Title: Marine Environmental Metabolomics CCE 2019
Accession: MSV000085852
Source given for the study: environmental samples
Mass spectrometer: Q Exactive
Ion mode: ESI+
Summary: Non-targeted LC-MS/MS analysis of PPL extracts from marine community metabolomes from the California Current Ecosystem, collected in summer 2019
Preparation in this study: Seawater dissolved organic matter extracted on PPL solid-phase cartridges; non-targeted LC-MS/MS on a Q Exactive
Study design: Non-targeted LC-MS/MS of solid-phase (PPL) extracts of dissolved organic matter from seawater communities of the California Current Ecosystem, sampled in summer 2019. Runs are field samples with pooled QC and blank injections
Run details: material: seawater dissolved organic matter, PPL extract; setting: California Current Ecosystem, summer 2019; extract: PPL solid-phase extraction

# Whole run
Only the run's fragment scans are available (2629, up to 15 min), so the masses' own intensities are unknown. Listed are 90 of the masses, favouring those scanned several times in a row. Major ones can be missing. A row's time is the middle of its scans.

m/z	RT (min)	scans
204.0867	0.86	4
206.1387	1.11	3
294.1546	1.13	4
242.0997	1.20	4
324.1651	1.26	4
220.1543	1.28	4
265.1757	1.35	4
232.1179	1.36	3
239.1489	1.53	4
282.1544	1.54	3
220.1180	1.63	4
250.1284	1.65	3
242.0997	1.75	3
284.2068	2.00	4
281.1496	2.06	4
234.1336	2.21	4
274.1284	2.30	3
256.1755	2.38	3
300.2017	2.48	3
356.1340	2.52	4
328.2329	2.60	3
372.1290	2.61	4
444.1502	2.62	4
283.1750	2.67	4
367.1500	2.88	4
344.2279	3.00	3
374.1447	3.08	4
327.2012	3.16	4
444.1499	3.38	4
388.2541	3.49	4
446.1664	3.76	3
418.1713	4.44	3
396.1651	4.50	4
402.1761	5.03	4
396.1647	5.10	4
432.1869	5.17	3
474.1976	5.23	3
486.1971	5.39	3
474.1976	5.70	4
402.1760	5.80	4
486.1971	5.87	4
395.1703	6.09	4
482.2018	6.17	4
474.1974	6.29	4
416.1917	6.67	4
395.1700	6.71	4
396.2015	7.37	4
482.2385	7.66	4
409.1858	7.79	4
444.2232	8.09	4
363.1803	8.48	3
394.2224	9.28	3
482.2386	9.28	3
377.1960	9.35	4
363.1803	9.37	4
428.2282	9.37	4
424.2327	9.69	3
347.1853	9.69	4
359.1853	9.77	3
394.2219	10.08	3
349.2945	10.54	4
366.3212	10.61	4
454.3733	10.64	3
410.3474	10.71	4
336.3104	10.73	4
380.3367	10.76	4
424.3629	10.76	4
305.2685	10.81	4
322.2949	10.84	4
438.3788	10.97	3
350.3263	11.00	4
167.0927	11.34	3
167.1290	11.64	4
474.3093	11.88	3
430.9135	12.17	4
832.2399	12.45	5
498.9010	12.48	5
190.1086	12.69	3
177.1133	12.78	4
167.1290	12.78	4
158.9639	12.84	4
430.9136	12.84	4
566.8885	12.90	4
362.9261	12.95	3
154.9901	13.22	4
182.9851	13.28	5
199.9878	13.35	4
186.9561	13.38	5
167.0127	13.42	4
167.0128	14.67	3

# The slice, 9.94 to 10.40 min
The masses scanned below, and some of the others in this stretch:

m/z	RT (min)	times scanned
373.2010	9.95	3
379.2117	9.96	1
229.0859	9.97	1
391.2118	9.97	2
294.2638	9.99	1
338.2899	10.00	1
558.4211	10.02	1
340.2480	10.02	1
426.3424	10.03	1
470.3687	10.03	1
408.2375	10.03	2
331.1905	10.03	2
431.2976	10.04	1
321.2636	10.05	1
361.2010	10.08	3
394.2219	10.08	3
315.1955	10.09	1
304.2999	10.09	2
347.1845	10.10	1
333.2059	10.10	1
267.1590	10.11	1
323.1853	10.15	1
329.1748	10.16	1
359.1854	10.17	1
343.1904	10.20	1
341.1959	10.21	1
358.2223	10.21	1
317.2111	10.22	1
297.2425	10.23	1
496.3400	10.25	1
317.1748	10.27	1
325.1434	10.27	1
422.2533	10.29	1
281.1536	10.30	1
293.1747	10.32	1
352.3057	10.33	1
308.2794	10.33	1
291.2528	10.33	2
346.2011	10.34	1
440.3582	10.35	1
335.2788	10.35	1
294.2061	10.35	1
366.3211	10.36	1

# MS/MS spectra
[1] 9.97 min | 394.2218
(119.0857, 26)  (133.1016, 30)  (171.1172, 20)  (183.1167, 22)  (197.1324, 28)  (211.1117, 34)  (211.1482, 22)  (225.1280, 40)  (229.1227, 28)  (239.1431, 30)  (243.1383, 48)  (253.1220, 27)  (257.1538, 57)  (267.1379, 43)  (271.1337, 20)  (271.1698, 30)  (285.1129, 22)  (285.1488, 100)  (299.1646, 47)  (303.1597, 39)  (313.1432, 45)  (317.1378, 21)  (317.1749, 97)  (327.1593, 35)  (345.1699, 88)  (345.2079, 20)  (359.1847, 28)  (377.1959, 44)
Likely formula C21H28O6 ([M+NH4]+, ion C21H32NO6+).
Peak formulas, by exact mass:
119.0857 = C9H11+
133.1016 = C10H13+
171.1172 = C13H15+
183.1167 = C14H15+
197.1324 = C15H17+
211.1117 = C15H15O+
211.1482 = C16H19+
229.1227 = C15H17O2+
243.1383 = C16H19O2+
257.1538 = C17H21O2+
267.1379 = C18H19O2+
271.1698 = C18H23O2+
285.1488 = C18H21O3+
299.1646 = C19H23O3+
303.1597 = C18H23O4+ (loss of C3H9NO2)
317.1749 = C19H25O4+ (loss of C2H7NO2)
327.1593 = C20H23O4+
345.1699 = C20H25O5+
377.1959 = C21H29O6+ (loss of NH3)

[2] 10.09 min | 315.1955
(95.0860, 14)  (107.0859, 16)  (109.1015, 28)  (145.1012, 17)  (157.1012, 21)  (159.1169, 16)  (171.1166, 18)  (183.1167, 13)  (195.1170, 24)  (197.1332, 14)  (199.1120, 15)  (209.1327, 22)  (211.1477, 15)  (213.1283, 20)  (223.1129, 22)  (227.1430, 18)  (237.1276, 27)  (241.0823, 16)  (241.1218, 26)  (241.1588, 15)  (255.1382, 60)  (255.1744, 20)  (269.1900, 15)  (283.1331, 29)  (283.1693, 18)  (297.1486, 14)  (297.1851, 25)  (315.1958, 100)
The ion is C20H27O3+.
Peak formulas, by exact mass:
95.0860 = C7H11+
107.0859 = C8H11+
109.1015 = C8H13+
145.1012 = C11H13+
157.1012 = C12H13+
159.1169 = C12H15+
171.1166 = C13H15+
183.1167 = C14H15+
195.1170 = C15H15+
197.1332 = C15H17+
199.1120 = C14H15O+
209.1327 = C16H17+
213.1283 = C15H17O+
227.1430 = C16H19O+ (loss of C4H8O2)
237.1276 = C17H17O+
241.1588 = C17H21O+ (loss of C3H6O2)
255.1382 = C17H19O2+ (loss of C3H8O)
255.1744 = C18H23O+ (loss of C2H4O2)
269.1900 = C19H25O+ (loss of CH2O2)
283.1693 = C19H23O2+ (loss of CH4O)
297.1851 = C20H25O2+ (loss of H2O)
315.1958 = C20H27O3+ (precursor)

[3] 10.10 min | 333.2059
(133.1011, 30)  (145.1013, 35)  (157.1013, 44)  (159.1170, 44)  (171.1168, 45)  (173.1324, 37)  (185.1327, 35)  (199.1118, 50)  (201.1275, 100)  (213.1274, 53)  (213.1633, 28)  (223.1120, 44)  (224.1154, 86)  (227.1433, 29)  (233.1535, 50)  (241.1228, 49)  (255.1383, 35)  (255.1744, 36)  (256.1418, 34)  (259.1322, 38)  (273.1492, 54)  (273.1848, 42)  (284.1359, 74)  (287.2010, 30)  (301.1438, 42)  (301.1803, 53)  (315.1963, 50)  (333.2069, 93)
The ion is C20H29O4+.
Peak formulas, by exact mass:
133.1011 = C10H13+
145.1013 = C11H13+
157.1013 = C12H13+
159.1170 = C12H15+
171.1168 = C13H15+
173.1324 = C13H17+
185.1327 = C14H17+
199.1118 = C14H15O+
201.1275 = C14H17O+
213.1274 = C15H17O+
227.1433 = C16H19O+
233.1535 = C15H21O2+
255.1383 = C17H19O2+
255.1744 = C18H23O+ (loss of C2H6O3)
273.1492 = C17H21O3+ (loss of C3H8O)
273.1848 = C18H25O2+ (loss of C2H4O2)
287.2010 = C19H27O2+ (loss of CH2O2)
301.1803 = C19H25O3+ (loss of CH4O)
315.1963 = C20H27O3+ (loss of H2O)
333.2069 = C20H29O4+ (precursor)

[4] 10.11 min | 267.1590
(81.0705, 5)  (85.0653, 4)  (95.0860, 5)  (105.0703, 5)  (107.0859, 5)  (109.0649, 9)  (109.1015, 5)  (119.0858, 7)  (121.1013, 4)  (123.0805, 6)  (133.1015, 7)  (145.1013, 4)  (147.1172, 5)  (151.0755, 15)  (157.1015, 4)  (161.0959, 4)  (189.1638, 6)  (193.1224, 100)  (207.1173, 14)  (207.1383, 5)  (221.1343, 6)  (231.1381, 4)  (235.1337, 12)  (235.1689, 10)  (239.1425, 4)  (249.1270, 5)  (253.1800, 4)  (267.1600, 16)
Likely formula C15H22O4 ([M+H]+, ion C15H23O4+).
Peak formulas, by exact mass:
81.0705 = C6H9+
85.0653 = C5H9O+
95.0860 = C7H11+
105.0703 = C8H9+
107.0859 = C8H11+
109.0649 = C7H9O+
109.1015 = C8H13+
119.0858 = C9H11+
121.1013 = C9H13+
123.0805 = C8H11O+
133.1015 = C10H13+
147.1172 = C11H15+
151.0755 = C9H11O2+
157.1015 = C12H13+
189.1638 = C14H21+ (loss of CH2O4)
193.1224 = C12H17O2+ (loss of C3H6O2)
207.1383 = C13H19O2+ (loss of C2H4O2)
231.1381 = C15H19O2+ (loss of 2 H2O)
235.1337 = C14H19O3+ (loss of CH4O)
267.1600 = C15H23O4+ (precursor)

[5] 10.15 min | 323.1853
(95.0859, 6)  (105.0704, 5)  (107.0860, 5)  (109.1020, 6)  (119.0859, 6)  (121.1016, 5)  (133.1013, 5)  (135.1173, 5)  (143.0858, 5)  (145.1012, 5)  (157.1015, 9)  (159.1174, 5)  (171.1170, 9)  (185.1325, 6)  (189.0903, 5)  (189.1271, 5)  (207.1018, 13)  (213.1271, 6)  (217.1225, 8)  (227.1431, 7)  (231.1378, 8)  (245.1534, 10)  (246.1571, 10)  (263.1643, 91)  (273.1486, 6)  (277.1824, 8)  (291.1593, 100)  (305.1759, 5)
Likely formula C18H26O5 ([M+H]+, ion C18H27O5+).
Peak formulas, by exact mass:
95.0859 = C7H11+
105.0704 = C8H9+
107.0860 = C8H11+
109.1020 = C8H13+
119.0859 = C9H11+
121.1016 = C9H13+
133.1013 = C10H13+
135.1173 = C10H15+
143.0858 = C11H11+
145.1012 = C11H13+
157.1015 = C12H13+
159.1174 = C12H15+
171.1170 = C13H15+
185.1325 = C14H17+
189.1271 = C13H17O+
207.1018 = C12H15O3+
217.1225 = C14H17O2+
227.1431 = C16H19O+
231.1378 = C15H19O2+ (loss of C3H8O3)
263.1643 = C16H23O3+ (loss of C2H4O2)
273.1486 = C17H21O3+
291.1593 = C17H23O4+ (loss of CH4O)
305.1759 = C18H25O4+ (loss of H2O)

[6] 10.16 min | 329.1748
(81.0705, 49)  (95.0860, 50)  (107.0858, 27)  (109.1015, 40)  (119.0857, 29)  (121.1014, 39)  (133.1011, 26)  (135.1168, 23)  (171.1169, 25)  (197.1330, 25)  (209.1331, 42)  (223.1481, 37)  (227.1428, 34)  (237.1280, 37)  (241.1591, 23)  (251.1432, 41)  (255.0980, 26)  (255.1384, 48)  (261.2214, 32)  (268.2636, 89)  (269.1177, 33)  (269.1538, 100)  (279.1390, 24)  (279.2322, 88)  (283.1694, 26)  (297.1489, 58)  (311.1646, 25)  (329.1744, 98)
The ion is C20H25O4+.
Peak formulas, by exact mass:
81.0705 = C6H9+
95.0860 = C7H11+
107.0858 = C8H11+
109.1015 = C8H13+
119.0857 = C9H11+
121.1014 = C9H13+
133.1011 = C10H13+
135.1168 = C10H15+
171.1169 = C13H15+
197.1330 = C15H17+
209.1331 = C16H17+
223.1481 = C17H19+
227.1428 = C16H19O+
237.1280 = C17H17O+ (loss of C3H8O3)
241.1591 = C17H21O+ (loss of C3H4O3)
251.1432 = C18H19O+ (loss of C2H6O3)
255.1384 = C17H19O2+ (loss of C3H6O2)
269.1177 = C17H17O3+ (loss of C3H8O)
269.1538 = C18H21O2+ (loss of C2H4O2)
279.1390 = C19H19O2+
283.1694 = C19H23O2+ (loss of CH2O2)
297.1489 = C19H21O3+ (loss of CH4O)
311.1646 = C20H23O3+ (loss of H2O)
329.1744 = C20H25O4+ (precursor)

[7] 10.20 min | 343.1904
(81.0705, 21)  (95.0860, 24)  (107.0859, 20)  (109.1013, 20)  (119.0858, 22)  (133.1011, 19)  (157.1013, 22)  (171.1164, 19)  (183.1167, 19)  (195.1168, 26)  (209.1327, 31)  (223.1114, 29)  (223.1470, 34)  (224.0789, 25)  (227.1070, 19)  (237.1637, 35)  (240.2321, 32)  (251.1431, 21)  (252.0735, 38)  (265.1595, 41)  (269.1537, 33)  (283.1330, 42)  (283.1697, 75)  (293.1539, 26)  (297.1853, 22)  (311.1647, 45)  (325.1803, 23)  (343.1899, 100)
The ion is C21H27O4+.
Peak formulas, by exact mass:
81.0705 = C6H9+
95.0860 = C7H11+
107.0859 = C8H11+
109.1013 = C8H13+
119.0858 = C9H11+
133.1011 = C10H13+
157.1013 = C12H13+
183.1167 = C14H15+
195.1168 = C15H15+
209.1327 = C16H17+
227.1070 = C15H15O2+
237.1637 = C18H21+
251.1431 = C18H19O+ (loss of C3H8O3)
265.1595 = C19H21O+ (loss of C2H6O3)
269.1537 = C18H21O2+ (loss of C3H6O2)
283.1330 = C18H19O3+ (loss of C3H8O)
283.1697 = C19H23O2+ (loss of C2H4O2)
293.1539 = C20H21O2+
297.1853 = C20H25O2+ (loss of CH2O2)
311.1647 = C20H23O3+ (loss of CH4O)
325.1803 = C21H25O3+ (loss of H2O)
343.1899 = C21H27O4+ (precursor)

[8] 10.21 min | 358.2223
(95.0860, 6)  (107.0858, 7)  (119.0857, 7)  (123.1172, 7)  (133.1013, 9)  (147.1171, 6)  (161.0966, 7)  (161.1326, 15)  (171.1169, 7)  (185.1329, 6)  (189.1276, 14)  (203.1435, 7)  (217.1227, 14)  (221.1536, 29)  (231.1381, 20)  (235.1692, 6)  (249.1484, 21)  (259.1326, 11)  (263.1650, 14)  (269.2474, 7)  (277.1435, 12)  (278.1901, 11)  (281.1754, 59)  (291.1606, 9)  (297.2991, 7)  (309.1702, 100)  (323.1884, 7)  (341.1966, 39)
Likely formula C18H28O6 ([M+NH4]+, ion C18H32NO6+).
Peak formulas, by exact mass:
95.0860 = C7H11+
107.0858 = C8H11+
119.0857 = C9H11+
123.1172 = C9H15+
133.1013 = C10H13+
147.1171 = C11H15+
161.0966 = C11H13O+
161.1326 = C12H17+
171.1169 = C13H15+
185.1329 = C14H17+
189.1276 = C13H17O+
221.1536 = C14H21O2+
231.1381 = C15H19O2+
235.1692 = C15H23O2+
249.1484 = C15H21O3+
263.1650 = C16H23O3+
277.1435 = C16H21O4+
281.1754 = C16H25O4+ (loss of C2H7NO2)
291.1606 = C17H23O4+
309.1702 = C17H25O5+
341.1966 = C18H29O6+ (loss of NH3)

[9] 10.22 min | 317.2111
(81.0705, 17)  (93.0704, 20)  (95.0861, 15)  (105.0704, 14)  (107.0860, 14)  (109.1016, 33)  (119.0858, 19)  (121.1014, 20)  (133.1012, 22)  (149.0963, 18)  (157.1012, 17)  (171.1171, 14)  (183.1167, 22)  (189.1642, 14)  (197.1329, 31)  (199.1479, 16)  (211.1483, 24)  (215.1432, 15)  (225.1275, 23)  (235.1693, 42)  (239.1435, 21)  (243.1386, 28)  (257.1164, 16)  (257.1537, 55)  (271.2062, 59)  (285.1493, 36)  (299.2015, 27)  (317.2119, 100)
The ion is C20H29O3+.
Peak formulas, by exact mass:
81.0705 = C6H9+
93.0704 = C7H9+
95.0861 = C7H11+
105.0704 = C8H9+
107.0860 = C8H11+
109.1016 = C8H13+
119.0858 = C9H11+
121.1014 = C9H13+
133.1012 = C10H13+
149.0963 = C10H13O+
157.1012 = C12H13+
171.1171 = C13H15+
183.1167 = C14H15+
189.1642 = C14H21+
197.1329 = C15H17+
199.1479 = C15H19+
211.1483 = C16H19+
215.1432 = C15H19O+
235.1693 = C15H23O2+ (loss of C5H6O)
239.1435 = C17H19O+
243.1386 = C16H19O2+ (loss of C4H10O)
257.1537 = C17H21O2+ (loss of C3H8O)
271.2062 = C19H27O+ (loss of CH2O2)
299.2015 = C20H27O2+ (loss of H2O)
317.2119 = C20H29O3+ (precursor)

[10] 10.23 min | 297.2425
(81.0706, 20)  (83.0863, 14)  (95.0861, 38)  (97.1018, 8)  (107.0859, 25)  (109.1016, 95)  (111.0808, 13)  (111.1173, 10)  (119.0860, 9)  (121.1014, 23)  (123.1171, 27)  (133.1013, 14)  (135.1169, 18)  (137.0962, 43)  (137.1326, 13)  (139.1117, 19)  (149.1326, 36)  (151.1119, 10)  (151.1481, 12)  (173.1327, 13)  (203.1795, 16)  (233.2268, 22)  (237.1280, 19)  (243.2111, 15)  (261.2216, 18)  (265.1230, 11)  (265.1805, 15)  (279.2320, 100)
The ion is C18H33O3+.
Peak formulas, by exact mass:
81.0706 = C6H9+
83.0863 = C6H11+
95.0861 = C7H11+
97.1018 = C7H13+
107.0859 = C8H11+
109.1016 = C8H13+
111.0808 = C7H11O+
111.1173 = C8H15+
119.0860 = C9H11+
121.1014 = C9H13+
123.1171 = C9H15+
133.1013 = C10H13+
135.1169 = C10H15+
137.0962 = C9H13O+
137.1326 = C10H17+
139.1117 = C9H15O+
149.1326 = C11H17+
151.1119 = C10H15O+
151.1481 = C11H19+
203.1795 = C15H23+
233.2268 = C17H29+ (loss of CH2O2 + H2O)
243.2111 = C18H27+ (loss of 3 H2O)
261.2216 = C18H29O+ (loss of 2 H2O)
279.2320 = C18H31O2+ (loss of H2O)

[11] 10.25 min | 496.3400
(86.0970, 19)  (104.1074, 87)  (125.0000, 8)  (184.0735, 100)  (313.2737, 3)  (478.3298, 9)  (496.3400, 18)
[M+H]+ of LPC 16:0, C24H50NO7P (rule-based lipid annotation). The spectrum gives chain length, not branching or attachment site.
Peak formulas, by exact mass:
86.0970 = C5H12N+
104.1074 = C5H14NO+
125.0000 = C2H6O4P+
184.0735 = C5H15NO4P+
478.3298 = C24H49NO6P+ (loss of H2O)
496.3400 = C24H51NO7P+ (precursor)

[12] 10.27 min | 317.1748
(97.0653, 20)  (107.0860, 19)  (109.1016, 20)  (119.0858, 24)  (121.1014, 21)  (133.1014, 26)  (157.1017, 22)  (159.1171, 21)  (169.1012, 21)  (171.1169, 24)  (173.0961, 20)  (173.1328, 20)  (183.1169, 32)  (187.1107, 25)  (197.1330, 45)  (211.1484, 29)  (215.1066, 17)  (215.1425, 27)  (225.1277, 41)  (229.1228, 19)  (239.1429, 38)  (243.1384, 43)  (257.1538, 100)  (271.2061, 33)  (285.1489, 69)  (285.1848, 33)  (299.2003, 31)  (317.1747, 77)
The ion is C19H25O4+.
Peak formulas, by exact mass:
97.0653 = C6H9O+
107.0860 = C8H11+
109.1016 = C8H13+
119.0858 = C9H11+
121.1014 = C9H13+
133.1014 = C10H13+
157.1017 = C12H13+
159.1171 = C12H15+
169.1012 = C13H13+
171.1169 = C13H15+
173.0961 = C12H13O+
173.1328 = C13H17+
183.1169 = C14H15+
197.1330 = C15H17+
211.1484 = C16H19+
215.1066 = C14H15O2+
225.1277 = C16H17O+ (loss of C3H8O3)
229.1228 = C15H17O2+ (loss of C4H8O2)
239.1429 = C17H19O+ (loss of C2H6O3)
243.1384 = C16H19O2+ (loss of C3H6O2)
257.1538 = C17H21O2+ (loss of C2H4O2)
285.1489 = C18H21O3+ (loss of CH4O)
317.1747 = C19H25O4+ (precursor)
Structure candidates for C19H24O4 [M+H]+, most likely first:
gibberellin A9, C=C1CC23CC1CCC2C12CCCC(C)(C(=O)O1)C2C3C(=O)O: 0.12
none of these: 0.88

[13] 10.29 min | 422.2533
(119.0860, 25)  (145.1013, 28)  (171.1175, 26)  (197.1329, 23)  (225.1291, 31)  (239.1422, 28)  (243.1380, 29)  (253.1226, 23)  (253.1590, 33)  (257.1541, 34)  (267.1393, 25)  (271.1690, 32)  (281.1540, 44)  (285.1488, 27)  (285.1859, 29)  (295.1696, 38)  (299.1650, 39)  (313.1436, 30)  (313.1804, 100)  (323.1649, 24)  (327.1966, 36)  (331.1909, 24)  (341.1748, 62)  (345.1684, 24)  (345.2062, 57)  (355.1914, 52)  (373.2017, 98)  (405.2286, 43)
Likely formula C23H32O6 ([M+NH4]+, ion C23H36NO6+).
Peak formulas, by exact mass:
119.0860 = C9H11+
145.1013 = C11H13+
171.1175 = C13H15+
197.1329 = C15H17+
225.1291 = C16H17O+
243.1380 = C16H19O2+
257.1541 = C17H21O2+
285.1859 = C19H25O2+
295.1696 = C20H23O2+
313.1804 = C20H25O3+
323.1649 = C21H23O3+
327.1966 = C21H27O3+
331.1909 = C20H27O4+ (loss of C3H9NO2)
341.1748 = C21H25O4+
345.2062 = C21H29O4+ (loss of C2H7NO2)
355.1914 = C22H27O4+
373.2017 = C22H29O5+
405.2286 = C23H33O6+ (loss of NH3)

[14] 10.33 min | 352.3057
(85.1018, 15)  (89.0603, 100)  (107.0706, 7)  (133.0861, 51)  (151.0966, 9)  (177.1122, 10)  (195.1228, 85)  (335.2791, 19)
Likely formula C18H38O5 ([M+NH4]+, ion C18H42NO5+).
Peak formulas, by exact mass:
85.1018 = C6H13+
107.0706 = C4H11O3+
151.0966 = C6H15O4+
195.1228 = C8H19O5+
Structure candidates for C18H38O5 [M+NH4]+, most likely first:
2-[2-[2-(2-decoxyethoxy)ethoxy]ethoxy]ethanol, CCCCCCCCCCOCCOCCOCCOCCO: 0.37
2-[2-[2-[2-(8-methylnonoxy)ethoxy]ethoxy]ethoxy]ethanol, CC(C)CCCCCCCOCCOCCOCCOCCO: 0.05
none of these: 0.58

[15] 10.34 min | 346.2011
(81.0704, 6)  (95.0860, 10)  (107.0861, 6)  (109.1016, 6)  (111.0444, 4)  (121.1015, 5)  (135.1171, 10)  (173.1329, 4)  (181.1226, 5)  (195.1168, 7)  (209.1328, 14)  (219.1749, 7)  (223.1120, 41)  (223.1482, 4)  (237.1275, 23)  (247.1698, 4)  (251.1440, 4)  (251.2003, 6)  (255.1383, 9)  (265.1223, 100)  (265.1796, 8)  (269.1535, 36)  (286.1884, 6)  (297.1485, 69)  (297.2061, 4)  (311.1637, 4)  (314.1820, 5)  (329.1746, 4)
Likely formula C20H24O4 ([M+NH4]+, ion C20H28NO4+).
Peak formulas, by exact mass:
81.0704 = C6H9+
95.0860 = C7H11+
107.0861 = C8H11+
109.1016 = C8H13+
111.0444 = C6H7O2+
121.1015 = C9H13+
135.1171 = C10H15+
181.1226 = C11H17O2+
195.1168 = C15H15+
209.1328 = C16H17+
219.1749 = C15H23O+
237.1275 = C17H17O+
247.1698 = C16H23O2+ (loss of C4H5NO2)
255.1383 = C17H19O2+ (loss of C3H9NO2)
265.1223 = C18H17O2+
297.1485 = C19H21O3+

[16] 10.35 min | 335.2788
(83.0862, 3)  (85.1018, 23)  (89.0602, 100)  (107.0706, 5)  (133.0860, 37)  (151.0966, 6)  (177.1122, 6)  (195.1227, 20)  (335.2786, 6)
Comes out with scan 14, and together they fit one molecule, C18H38O5, as [M+NH4]+ there and [M+H]+ here. So this ion is probably C18H39O5+.
Peak formulas, by exact mass:
85.1018 = C6H13+
107.0706 = C4H11O3+
151.0966 = C6H15O4+
195.1227 = C8H19O5+
335.2786 = C18H39O5+ (precursor)

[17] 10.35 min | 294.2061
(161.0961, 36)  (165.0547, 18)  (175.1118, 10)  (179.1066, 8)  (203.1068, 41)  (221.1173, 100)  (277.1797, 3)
The ion is C17H28NO3+. Class: Benzene and substituted derivatives.
Peak formulas, by exact mass:
161.0961 = C11H13O+
165.0547 = C9H9O3+
175.1118 = C12H15O+
179.1066 = C11H15O2+
221.1173 = C13H17O3+ (loss of C4H11N)

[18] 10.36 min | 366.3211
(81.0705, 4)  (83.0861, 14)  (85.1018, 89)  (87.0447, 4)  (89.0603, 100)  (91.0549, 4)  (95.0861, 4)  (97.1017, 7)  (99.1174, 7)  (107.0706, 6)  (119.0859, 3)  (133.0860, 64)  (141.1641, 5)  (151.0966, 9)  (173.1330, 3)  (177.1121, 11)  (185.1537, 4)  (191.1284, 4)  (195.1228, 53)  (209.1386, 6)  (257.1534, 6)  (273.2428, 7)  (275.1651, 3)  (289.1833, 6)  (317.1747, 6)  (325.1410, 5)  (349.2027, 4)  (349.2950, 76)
Likely formula C19H40O5 ([M+NH4]+, ion C19H44NO5+). Class: Organooxygen compounds.
Peak formulas, by exact mass:
83.0861 = C6H11+
85.1018 = C6H13+
87.0447 = C4H7O2+
97.1017 = C7H13+
99.1174 = C7H15+
107.0706 = C4H11O3+
141.1641 = C10H21+
151.0966 = C6H15O4+
195.1228 = C8H19O5+
209.1386 = C9H21O5+
273.2428 = C16H33O3+
349.2950 = C19H41O5+ (loss of NH3)

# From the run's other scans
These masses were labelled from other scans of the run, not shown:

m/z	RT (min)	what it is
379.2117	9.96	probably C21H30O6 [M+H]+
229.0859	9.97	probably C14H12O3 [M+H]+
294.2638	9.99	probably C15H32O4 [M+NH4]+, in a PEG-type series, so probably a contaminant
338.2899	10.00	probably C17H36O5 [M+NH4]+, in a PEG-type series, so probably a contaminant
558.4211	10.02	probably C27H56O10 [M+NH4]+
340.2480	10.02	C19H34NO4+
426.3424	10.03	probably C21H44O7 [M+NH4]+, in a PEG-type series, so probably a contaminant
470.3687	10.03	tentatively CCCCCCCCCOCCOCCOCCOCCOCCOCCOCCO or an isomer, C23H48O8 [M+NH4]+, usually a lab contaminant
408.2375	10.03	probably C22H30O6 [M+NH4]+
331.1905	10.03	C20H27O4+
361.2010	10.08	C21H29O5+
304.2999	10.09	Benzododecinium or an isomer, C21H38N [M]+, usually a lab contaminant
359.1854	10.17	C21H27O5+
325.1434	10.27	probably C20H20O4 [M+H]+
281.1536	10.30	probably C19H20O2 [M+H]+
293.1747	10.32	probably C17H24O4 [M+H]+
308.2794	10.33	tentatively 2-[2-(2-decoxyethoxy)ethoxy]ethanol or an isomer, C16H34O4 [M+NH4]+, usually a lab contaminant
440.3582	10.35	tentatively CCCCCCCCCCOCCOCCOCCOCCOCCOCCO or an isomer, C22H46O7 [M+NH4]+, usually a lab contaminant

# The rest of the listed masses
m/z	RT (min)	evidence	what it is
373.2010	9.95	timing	probably [M+H-H2O]+ of the molecule that gives 408.2375 (C22H30O6)
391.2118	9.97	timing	probably [M+H]+ of the molecule that gives 408.2375 (C22H30O6)
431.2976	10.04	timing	probably [M+Na]+ of the molecule that gives 426.3424 (C21H44O7), in a PEG-type series, so probably a contaminant
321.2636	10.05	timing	probably [M+H]+ of the molecule that gives 338.2899 (C17H36O5), in a PEG-type series, so probably a contaminant
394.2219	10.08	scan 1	probably C21H28O6 [M+NH4]+
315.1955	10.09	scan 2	C20H27O3+
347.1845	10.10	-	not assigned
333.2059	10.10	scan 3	C20H29O4+
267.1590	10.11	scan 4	probably C15H22O4 [M+H]+
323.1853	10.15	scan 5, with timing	probably [M+H-H2O]+ of the molecule that gives 358.2223 (C18H28O6)
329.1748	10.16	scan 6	C20H25O4+
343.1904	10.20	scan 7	C21H27O4+
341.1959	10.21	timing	probably [M+H]+ of the molecule that gives 358.2223 (C18H28O6)
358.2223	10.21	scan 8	probably C18H28O6 [M+NH4]+
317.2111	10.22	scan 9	C20H29O3+
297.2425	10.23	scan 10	C18H33O3+
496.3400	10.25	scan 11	LPC 16:0, C24H50NO7P [M+H]+
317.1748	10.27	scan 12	C19H25O4+
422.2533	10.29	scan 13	probably C23H32O6 [M+NH4]+
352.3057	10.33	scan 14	probably C18H38O5 [M+NH4]+
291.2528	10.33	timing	probably [M+H]+ of the molecule that gives 308.2794 (tentatively 2-[2-(2-decoxyethoxy)ethoxy]ethanol or an isomer), usually a lab contaminant
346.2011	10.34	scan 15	probably C20H24O4 [M+NH4]+
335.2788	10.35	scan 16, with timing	probably [M+H]+ of the molecule that gives 352.3057 (C18H38O5)
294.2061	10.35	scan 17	C17H28NO3+
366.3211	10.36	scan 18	probably C19H40O5 [M+NH4]+, in a PEG-type series, so probably a contaminant

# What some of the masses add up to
- At 10.00 min, 2 masses probably come from one molecule, C17H36O5, in a PEG-type series, so probably a contaminant: 338.2899 [M+NH4]+ and 321.2636 [M+H]+.
- At 10.03 min, 2 masses probably come from one molecule, C21H44O7, in a PEG-type series, so probably a contaminant: 426.3424 [M+NH4]+ and 431.2976 [M+Na]+.
- At 10.03 min, 3 masses probably come from one molecule, C22H30O6: 408.2375 [M+NH4]+, 391.2118 [M+H]+ and 373.2010 [M+H-H2O]+.
- At 10.21 min, 3 masses probably come from one molecule, C18H28O6: 358.2223 [M+NH4]+, 341.1959 [M+H]+ and 323.1853 [M+H-H2O]+.
- At 10.33 min, 2 masses probably come from one molecule, C18H38O5: 352.3057 [M+NH4]+ and 335.2788 [M+H]+.
- At 10.33 min, 2 masses probably come from one molecule, tentatively 2-[2-(2-decoxyethoxy)ethoxy]ethanol or an isomer (C16H34O4), usually a lab contaminant: 308.2794 [M+NH4]+ and 291.2528 [M+H]+.